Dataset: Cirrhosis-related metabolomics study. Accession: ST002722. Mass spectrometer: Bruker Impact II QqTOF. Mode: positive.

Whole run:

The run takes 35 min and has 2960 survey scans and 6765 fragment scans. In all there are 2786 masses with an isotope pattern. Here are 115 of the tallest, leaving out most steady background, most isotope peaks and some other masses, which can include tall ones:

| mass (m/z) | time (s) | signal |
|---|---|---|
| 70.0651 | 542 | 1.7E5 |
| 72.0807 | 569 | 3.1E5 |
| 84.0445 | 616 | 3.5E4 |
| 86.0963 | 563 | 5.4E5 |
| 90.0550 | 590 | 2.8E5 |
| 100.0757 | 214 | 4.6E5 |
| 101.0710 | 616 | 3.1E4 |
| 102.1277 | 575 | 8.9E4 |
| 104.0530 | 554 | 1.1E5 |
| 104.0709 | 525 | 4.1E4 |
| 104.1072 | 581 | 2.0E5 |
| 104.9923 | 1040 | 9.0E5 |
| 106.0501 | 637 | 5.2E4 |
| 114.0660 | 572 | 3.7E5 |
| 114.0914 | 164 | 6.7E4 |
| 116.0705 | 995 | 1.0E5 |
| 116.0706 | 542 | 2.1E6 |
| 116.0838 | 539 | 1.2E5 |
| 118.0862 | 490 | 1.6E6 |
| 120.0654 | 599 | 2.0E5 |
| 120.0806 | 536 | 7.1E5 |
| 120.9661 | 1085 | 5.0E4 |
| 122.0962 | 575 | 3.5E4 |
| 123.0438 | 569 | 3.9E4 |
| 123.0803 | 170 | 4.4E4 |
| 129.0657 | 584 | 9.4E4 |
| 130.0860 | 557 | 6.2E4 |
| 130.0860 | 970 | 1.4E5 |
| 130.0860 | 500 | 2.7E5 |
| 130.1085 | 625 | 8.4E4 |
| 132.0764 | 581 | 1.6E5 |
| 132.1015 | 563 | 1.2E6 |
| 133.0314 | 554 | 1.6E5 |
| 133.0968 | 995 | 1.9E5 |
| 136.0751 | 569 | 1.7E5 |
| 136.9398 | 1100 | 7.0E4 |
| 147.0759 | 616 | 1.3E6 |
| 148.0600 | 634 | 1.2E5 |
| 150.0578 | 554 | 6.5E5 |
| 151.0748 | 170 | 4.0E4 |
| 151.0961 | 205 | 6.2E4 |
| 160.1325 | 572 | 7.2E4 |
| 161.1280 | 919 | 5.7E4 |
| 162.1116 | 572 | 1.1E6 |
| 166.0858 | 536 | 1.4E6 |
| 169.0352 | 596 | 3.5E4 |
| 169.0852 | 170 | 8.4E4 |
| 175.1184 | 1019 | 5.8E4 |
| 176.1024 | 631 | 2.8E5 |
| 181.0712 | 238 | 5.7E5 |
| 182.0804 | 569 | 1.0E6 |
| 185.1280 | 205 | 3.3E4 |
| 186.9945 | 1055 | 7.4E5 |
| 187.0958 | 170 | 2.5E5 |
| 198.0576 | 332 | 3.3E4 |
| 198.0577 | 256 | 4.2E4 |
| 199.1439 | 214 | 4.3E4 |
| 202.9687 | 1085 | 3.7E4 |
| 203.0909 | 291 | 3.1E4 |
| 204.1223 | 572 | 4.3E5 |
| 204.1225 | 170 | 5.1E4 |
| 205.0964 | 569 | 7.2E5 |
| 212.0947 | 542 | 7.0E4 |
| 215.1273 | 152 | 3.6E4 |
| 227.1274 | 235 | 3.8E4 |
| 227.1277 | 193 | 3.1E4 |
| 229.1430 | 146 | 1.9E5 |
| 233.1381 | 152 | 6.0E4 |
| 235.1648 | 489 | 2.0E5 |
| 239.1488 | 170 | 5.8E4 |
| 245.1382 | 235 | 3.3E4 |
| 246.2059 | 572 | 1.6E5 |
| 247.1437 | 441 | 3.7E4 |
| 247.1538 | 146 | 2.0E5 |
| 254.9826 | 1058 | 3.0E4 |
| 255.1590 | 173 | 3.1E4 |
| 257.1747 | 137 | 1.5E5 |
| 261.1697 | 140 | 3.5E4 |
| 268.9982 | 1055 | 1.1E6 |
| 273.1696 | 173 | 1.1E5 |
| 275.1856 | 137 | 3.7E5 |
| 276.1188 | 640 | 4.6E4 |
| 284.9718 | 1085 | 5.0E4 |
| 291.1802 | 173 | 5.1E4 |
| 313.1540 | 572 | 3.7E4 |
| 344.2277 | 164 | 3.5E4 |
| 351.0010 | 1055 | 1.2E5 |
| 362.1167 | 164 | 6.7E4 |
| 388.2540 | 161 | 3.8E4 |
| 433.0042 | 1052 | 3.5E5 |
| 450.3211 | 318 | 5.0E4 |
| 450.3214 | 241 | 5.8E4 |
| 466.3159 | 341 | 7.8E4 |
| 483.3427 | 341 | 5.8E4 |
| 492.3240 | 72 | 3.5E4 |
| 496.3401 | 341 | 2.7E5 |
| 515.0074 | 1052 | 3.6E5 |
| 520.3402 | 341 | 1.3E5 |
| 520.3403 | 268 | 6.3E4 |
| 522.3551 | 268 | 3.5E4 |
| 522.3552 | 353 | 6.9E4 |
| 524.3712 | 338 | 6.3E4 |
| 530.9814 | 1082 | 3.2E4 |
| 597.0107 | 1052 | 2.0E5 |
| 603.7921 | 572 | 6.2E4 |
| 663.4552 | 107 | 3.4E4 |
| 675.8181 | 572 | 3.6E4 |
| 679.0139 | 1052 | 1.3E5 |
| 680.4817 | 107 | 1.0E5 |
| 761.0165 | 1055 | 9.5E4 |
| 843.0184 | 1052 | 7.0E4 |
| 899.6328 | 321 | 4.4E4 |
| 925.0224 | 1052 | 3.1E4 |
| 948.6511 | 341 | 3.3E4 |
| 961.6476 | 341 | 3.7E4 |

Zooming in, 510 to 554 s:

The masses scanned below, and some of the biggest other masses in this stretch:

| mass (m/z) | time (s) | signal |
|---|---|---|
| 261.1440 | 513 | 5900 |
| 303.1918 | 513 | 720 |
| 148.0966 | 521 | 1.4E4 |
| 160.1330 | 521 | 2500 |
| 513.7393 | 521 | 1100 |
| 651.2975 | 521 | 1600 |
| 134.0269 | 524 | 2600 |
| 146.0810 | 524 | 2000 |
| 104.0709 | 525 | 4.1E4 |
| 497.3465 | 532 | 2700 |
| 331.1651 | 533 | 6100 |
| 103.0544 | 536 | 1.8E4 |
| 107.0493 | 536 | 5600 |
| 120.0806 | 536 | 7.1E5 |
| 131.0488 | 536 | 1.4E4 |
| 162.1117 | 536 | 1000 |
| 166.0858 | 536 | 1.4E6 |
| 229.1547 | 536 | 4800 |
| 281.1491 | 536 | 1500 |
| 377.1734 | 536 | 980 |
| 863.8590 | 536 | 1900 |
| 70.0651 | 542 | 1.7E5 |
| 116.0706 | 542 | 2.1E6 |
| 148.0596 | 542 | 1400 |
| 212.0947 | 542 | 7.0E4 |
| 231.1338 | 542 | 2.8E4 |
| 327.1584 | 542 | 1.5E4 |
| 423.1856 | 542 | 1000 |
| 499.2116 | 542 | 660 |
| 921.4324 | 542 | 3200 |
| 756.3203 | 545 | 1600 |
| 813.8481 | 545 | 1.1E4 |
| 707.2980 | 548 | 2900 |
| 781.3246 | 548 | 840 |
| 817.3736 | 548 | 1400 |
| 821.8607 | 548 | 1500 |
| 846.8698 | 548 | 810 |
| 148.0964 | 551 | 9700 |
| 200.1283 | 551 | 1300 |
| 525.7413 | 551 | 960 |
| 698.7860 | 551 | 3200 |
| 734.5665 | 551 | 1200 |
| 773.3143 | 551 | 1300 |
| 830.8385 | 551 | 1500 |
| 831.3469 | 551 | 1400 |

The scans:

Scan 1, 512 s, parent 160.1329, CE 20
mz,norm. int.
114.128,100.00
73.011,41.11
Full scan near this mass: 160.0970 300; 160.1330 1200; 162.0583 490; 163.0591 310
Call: Ion formula C8H18NO2+; adduct and structure open. A better scan would help confirm this. Confidence 0.92.
Fragment ions: 114.128 C7H16N+ (loss of CH2O2)

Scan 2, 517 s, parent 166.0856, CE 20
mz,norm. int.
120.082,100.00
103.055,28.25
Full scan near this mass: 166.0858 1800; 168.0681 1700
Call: [M+H]+ of C9H11NO2, probably Phenylalanine, NC(Cc1ccccc1)C(=O)O. Confidence 0.89. Likely class: Carboxylic acids and derivatives. A better scan would help confirm this.
Fragment ions: 103.055 C8H7+ (loss of CH5NO2); 120.082 C8H10N+ phenylalanine immonium
Possible structures for C9H11NO2 [M+H]+ (probability): Phenylalanine, NC(Cc1ccccc1)C(=O)O: 0.89; other: 0.11

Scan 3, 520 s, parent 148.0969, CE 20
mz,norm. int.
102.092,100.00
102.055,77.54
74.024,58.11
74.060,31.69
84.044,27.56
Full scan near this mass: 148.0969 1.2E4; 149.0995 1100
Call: Ion formula C6H14NO3+; adduct and structure open. Confidence 1.00. Likely class: Carboxylic acids and derivatives.
Fragment ions: 74.024 C2H4NO2+ (loss of C4H10O); 74.060 C3H8NO+ (loss of C3H6O2); 84.044 C4H6NO+; 102.055 C4H8NO2+ (loss of C2H6O); 102.092 C5H12NO+ (loss of CH2O2)

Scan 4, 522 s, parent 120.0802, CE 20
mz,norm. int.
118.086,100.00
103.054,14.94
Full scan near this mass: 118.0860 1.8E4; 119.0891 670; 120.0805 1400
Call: Comes out with scan 2, whose fragments include this mass, so it may be a piece broken off in the ion source. From this scan alone: Ion formula C8H10N+; adduct and structure open. A better scan would help confirm this. Some main peaks are unassigned, so the spectrum may be mixed.

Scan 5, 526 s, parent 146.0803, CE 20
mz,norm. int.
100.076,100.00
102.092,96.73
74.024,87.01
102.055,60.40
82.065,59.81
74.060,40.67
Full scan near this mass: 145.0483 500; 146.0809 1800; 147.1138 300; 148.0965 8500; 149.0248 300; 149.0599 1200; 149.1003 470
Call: C6H12NO3+; most likely C6H11NO3 as [M+H]+. No structure assigned. Confidence 0.88. Likely class: Carboxylic acids and derivatives.
Fragment ions: 74.024 C2H4NO2+ (loss of C4H8O); 74.060 C3H8NO+ (loss of C3H4O2); 82.065 C5H8N+ (loss of CH2O2 + H2O); 100.076 C5H10NO+ (loss of CH2O2); 102.055 C4H8NO2+ (loss of C2H4O); 102.092 C5H12NO+ (loss of CO2)

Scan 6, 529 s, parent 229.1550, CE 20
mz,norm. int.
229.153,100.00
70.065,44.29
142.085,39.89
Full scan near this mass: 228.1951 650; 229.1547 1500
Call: Tentative composition C11H21N2O3+. Confidence 0.78. Likely class: Carboxylic acids and derivatives.
Fragment ions: 70.065 C4H8N+; 142.085 C7H12NO2+ (loss of C4H9NO); 229.153 C11H21N2O3+ (precursor)

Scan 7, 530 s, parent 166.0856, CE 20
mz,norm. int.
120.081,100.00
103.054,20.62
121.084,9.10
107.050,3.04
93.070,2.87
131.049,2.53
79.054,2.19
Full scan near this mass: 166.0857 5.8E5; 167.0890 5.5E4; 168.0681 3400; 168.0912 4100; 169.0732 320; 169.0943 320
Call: Neutral formula C9H11NO2 ([M+H]+); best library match Phenylalanine, SMILES OC(=O)C(N)Cc1ccccc1. (Organic acids and derivatives / Carboxylic acids and derivatives).
Fragment ions: 79.054 C6H7+ (loss of C3H5NO2); 93.070 C7H9+ (loss of C2H3NO2); 103.054 C8H7+ (loss of CH5NO2); 107.050 C7H7O+ (loss of C2H5NO); 120.081 C8H10N+ (loss of CH2O2); 131.049 C9H7O+ (loss of H2O + NH3)

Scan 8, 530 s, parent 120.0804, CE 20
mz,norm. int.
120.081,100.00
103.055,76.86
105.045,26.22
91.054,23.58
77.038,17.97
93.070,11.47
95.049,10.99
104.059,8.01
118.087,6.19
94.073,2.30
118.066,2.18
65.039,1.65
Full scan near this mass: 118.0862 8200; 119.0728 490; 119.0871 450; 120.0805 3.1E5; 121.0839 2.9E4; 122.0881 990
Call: This mass peaks at the same time as that of scan 2, which has this ion among its fragments, so it may be a piece formed before the scan. Without that clue: Ion formula C8H10N+; adduct and structure open. May be an in-source fragment. Confidence 1.00.
Fragment ions: 77.038 C6H5+ (loss of C2H5N); 91.054 C7H7+ (loss of CH3N); 93.070 C7H9+ (loss of HCN); 103.055 C8H7+ (loss of NH3); 120.081 C8H10N+ (precursor)

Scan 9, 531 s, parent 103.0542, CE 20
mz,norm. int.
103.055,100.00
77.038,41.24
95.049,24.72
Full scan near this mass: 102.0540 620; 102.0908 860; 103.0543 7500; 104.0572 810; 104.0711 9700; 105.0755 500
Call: This mass peaks at the same time as that of scan 2, which has this ion among its fragments, so it may be a piece broken off in the ion source. Without that clue: Ion formula C8H7+; adduct and structure open. Confidence 1.00.
Fragment ions: 77.038 C6H5+ (loss of C2H2); 103.055 C8H7+ (precursor)

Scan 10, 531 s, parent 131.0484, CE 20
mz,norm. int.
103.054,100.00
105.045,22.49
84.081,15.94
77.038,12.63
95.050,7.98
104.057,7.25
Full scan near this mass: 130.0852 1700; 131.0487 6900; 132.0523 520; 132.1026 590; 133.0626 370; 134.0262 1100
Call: Losses from the precursor: CO to 103.054. Low-mass fragments fit 84.081 C5H10N+. Commonly read as 84.081 (lysine or pipecolate immonium), though other structures fit.

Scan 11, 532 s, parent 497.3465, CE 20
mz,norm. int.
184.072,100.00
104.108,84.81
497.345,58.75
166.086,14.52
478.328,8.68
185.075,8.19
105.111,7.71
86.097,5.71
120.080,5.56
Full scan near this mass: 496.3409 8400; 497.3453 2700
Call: Low-mass fragments fit 104.108 C5H14NO+, 86.097 C5H12N+. Commonly read as 104.108 (choline), though other structures fit.

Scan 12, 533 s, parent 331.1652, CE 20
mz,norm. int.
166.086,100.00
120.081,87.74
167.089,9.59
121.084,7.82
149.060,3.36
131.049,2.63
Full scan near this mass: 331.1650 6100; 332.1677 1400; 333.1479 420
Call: This mass peaks at the same time as that of scan 2, and the two masses fit one molecule, C9H11NO2, as [M+H]+ there and [2M+H]+ here. That would make the ion C18H23N2O4+.
Fragment ions: 120.081 C8H10N+; 166.086 C9H12NO2+

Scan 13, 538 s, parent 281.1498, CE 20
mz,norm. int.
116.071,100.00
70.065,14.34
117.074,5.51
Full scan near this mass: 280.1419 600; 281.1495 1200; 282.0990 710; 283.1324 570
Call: Tentative composition C14H21N2O4+. The call may need more than this one scan. Confidence 0.68.
Fragment ions: 70.065 C4H8N+; 116.071 C5H10NO2+
Possible structures for C14H20N2O4 [M+H]+ (probability): COC(=O)C(Cc1ccccc1)NC(=O)C(N)C(C)O (in silico): 0.13; other: 0.87

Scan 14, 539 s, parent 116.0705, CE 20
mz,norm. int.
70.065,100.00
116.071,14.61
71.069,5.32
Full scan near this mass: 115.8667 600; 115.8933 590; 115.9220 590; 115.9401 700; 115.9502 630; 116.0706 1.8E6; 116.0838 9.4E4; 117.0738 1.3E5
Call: Ion formula C5H10NO2+; adduct and structure open. Confidence 1.00. Likely class: Carboxylic acids and derivatives. May be an in-source fragment.
Fragment ions: 70.065 C4H8N+ (loss of CH2O2); 116.071 C5H10NO2+ (precursor)

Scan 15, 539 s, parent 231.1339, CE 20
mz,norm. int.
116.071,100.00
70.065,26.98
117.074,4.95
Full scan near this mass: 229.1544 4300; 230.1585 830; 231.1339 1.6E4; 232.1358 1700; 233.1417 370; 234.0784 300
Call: Ion formula C10H19N2O4+; adduct and structure open. Confidence 1.00. Likely class: Carboxylic acids and derivatives.
Fragment ions: 70.065 C4H8N+; 116.071 C5H10NO2+

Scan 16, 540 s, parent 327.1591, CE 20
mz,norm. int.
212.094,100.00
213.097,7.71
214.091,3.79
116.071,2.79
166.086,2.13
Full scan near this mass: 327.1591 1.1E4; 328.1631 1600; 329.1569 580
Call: Formula candidates: C12H27N2O6S+ 0.15.

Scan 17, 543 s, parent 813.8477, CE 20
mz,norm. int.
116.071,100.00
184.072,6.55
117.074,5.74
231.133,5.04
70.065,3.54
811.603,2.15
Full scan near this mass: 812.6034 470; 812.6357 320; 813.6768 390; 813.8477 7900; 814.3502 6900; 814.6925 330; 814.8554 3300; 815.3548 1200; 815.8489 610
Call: Reads as multiply charged ion. Another ion of the same compound would help confirm this. Confidence 0.90.

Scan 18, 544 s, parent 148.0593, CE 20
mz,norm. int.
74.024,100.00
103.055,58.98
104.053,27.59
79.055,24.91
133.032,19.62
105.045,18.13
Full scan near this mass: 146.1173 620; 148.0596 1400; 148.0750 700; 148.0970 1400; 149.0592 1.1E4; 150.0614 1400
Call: Low-mass fragments fit 79.055 C6H7+, 74.024 C2H4NO2+. The spectrum may be mixed.

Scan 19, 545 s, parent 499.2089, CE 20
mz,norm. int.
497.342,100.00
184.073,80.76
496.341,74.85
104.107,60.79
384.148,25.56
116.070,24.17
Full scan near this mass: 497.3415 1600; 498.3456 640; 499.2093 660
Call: Low-mass fragments fit 116.070 C5H10NO2+, 104.107 C5H14NO+. Commonly read as 104.107 (choline), though other structures fit.

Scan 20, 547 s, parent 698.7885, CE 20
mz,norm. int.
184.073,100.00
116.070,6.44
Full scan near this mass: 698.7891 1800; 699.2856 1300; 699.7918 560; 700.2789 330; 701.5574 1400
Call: Reads as multiply charged ion. Another ion of the same compound would help confirm this. Confidence 0.90.

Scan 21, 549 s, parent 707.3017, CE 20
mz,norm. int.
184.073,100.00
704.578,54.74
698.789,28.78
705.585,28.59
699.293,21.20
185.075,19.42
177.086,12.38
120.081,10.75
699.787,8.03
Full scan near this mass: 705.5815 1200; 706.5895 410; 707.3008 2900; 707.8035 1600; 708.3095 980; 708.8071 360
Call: Reads as multiply charged ion. Another ion of the same compound would help confirm this. Confidence 0.90.

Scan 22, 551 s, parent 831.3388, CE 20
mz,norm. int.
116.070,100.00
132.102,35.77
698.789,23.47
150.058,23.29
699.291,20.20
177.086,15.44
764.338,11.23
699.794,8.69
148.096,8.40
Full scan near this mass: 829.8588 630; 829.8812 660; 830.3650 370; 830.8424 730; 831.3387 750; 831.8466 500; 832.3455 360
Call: Low-mass fragments fit 148.096 C6H14NO3+, 116.070 C5H10NO2+. The spectrum may be mixed.

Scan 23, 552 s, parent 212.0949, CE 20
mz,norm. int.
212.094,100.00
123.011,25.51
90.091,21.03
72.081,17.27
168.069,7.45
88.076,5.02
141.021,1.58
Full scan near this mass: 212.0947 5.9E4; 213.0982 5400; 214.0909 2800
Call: Ion formula C7H18NO4S+; adduct and structure open. Confidence 1.00. Likely class: Organic sulfonic acids and derivatives.
Fragment ions: 72.081 C4H10N+; 88.076 C4H10NO+; 90.091 C4H12NO+; 123.011 C3H7O3S+ (loss of C4H11NO); 141.021 C3H9O4S+ (loss of C4H9N); 168.069 C5H14NO3S+ (loss of C2H4O); 212.094 C7H18NO4S+ (precursor)

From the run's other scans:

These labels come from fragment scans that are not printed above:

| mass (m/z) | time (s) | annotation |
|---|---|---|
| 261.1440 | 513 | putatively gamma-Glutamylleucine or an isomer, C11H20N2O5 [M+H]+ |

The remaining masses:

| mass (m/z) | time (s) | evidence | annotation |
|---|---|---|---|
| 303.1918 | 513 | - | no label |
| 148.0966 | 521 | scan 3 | C6H14NO3+ |
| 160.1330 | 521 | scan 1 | probably C8H18NO2+ |
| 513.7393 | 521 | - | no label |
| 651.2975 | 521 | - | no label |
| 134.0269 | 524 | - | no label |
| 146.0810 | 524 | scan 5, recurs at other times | probably C6H11NO3 [M+H]+ (perhaps background, or a peak's tail) |
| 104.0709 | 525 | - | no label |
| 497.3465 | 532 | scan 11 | no label |
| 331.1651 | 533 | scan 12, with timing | probably [2M+H]+ of the molecule that gives 166.0858 (likely Phenylalanine) |
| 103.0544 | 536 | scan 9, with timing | C8H7+, probably an in-source fragment of the molecule that gives 166.0858 (likely Phenylalanine) |
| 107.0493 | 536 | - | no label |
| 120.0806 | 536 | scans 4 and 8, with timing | C8H10N+, probably an in-source fragment of the molecule that gives 166.0858 (likely Phenylalanine) |
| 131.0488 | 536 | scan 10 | no label |
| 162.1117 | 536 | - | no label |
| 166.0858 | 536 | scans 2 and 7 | likely Phenylalanine, C9H11NO2 [M+H]+ |
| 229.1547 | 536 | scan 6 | tentatively C11H21N2O3+ |
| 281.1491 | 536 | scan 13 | tentatively C14H21N2O4+ |
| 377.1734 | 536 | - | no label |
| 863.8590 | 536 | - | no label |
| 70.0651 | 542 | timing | probably an in-source fragment of the molecule that gives 116.0706 (C5H10NO2+) |
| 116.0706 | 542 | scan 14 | C5H10NO2+ |
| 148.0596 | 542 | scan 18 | no label |
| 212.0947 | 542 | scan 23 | C7H18NO4S+ |
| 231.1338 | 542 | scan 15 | C10H19N2O4+ |
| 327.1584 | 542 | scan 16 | no label |
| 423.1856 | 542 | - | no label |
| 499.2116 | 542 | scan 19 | no label |
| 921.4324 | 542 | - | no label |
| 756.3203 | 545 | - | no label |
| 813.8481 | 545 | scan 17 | probably a multiply charged ion |
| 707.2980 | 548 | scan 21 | probably a multiply charged ion |
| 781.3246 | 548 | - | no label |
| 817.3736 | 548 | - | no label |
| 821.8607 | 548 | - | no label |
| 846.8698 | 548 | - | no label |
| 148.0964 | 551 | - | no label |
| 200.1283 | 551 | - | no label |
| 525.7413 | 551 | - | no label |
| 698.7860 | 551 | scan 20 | probably a multiply charged ion |
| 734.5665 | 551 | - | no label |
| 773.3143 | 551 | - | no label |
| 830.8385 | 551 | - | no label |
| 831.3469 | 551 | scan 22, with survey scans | probably an isotope peak of 830.8385 |

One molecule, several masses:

- At 536 s, 4 masses probably come from one molecule, likely Phenylalanine (C9H11NO2): 166.0858 [M+H]+, 331.1651 [2M+H]+, 103.0544 fragment and 120.0806 fragment.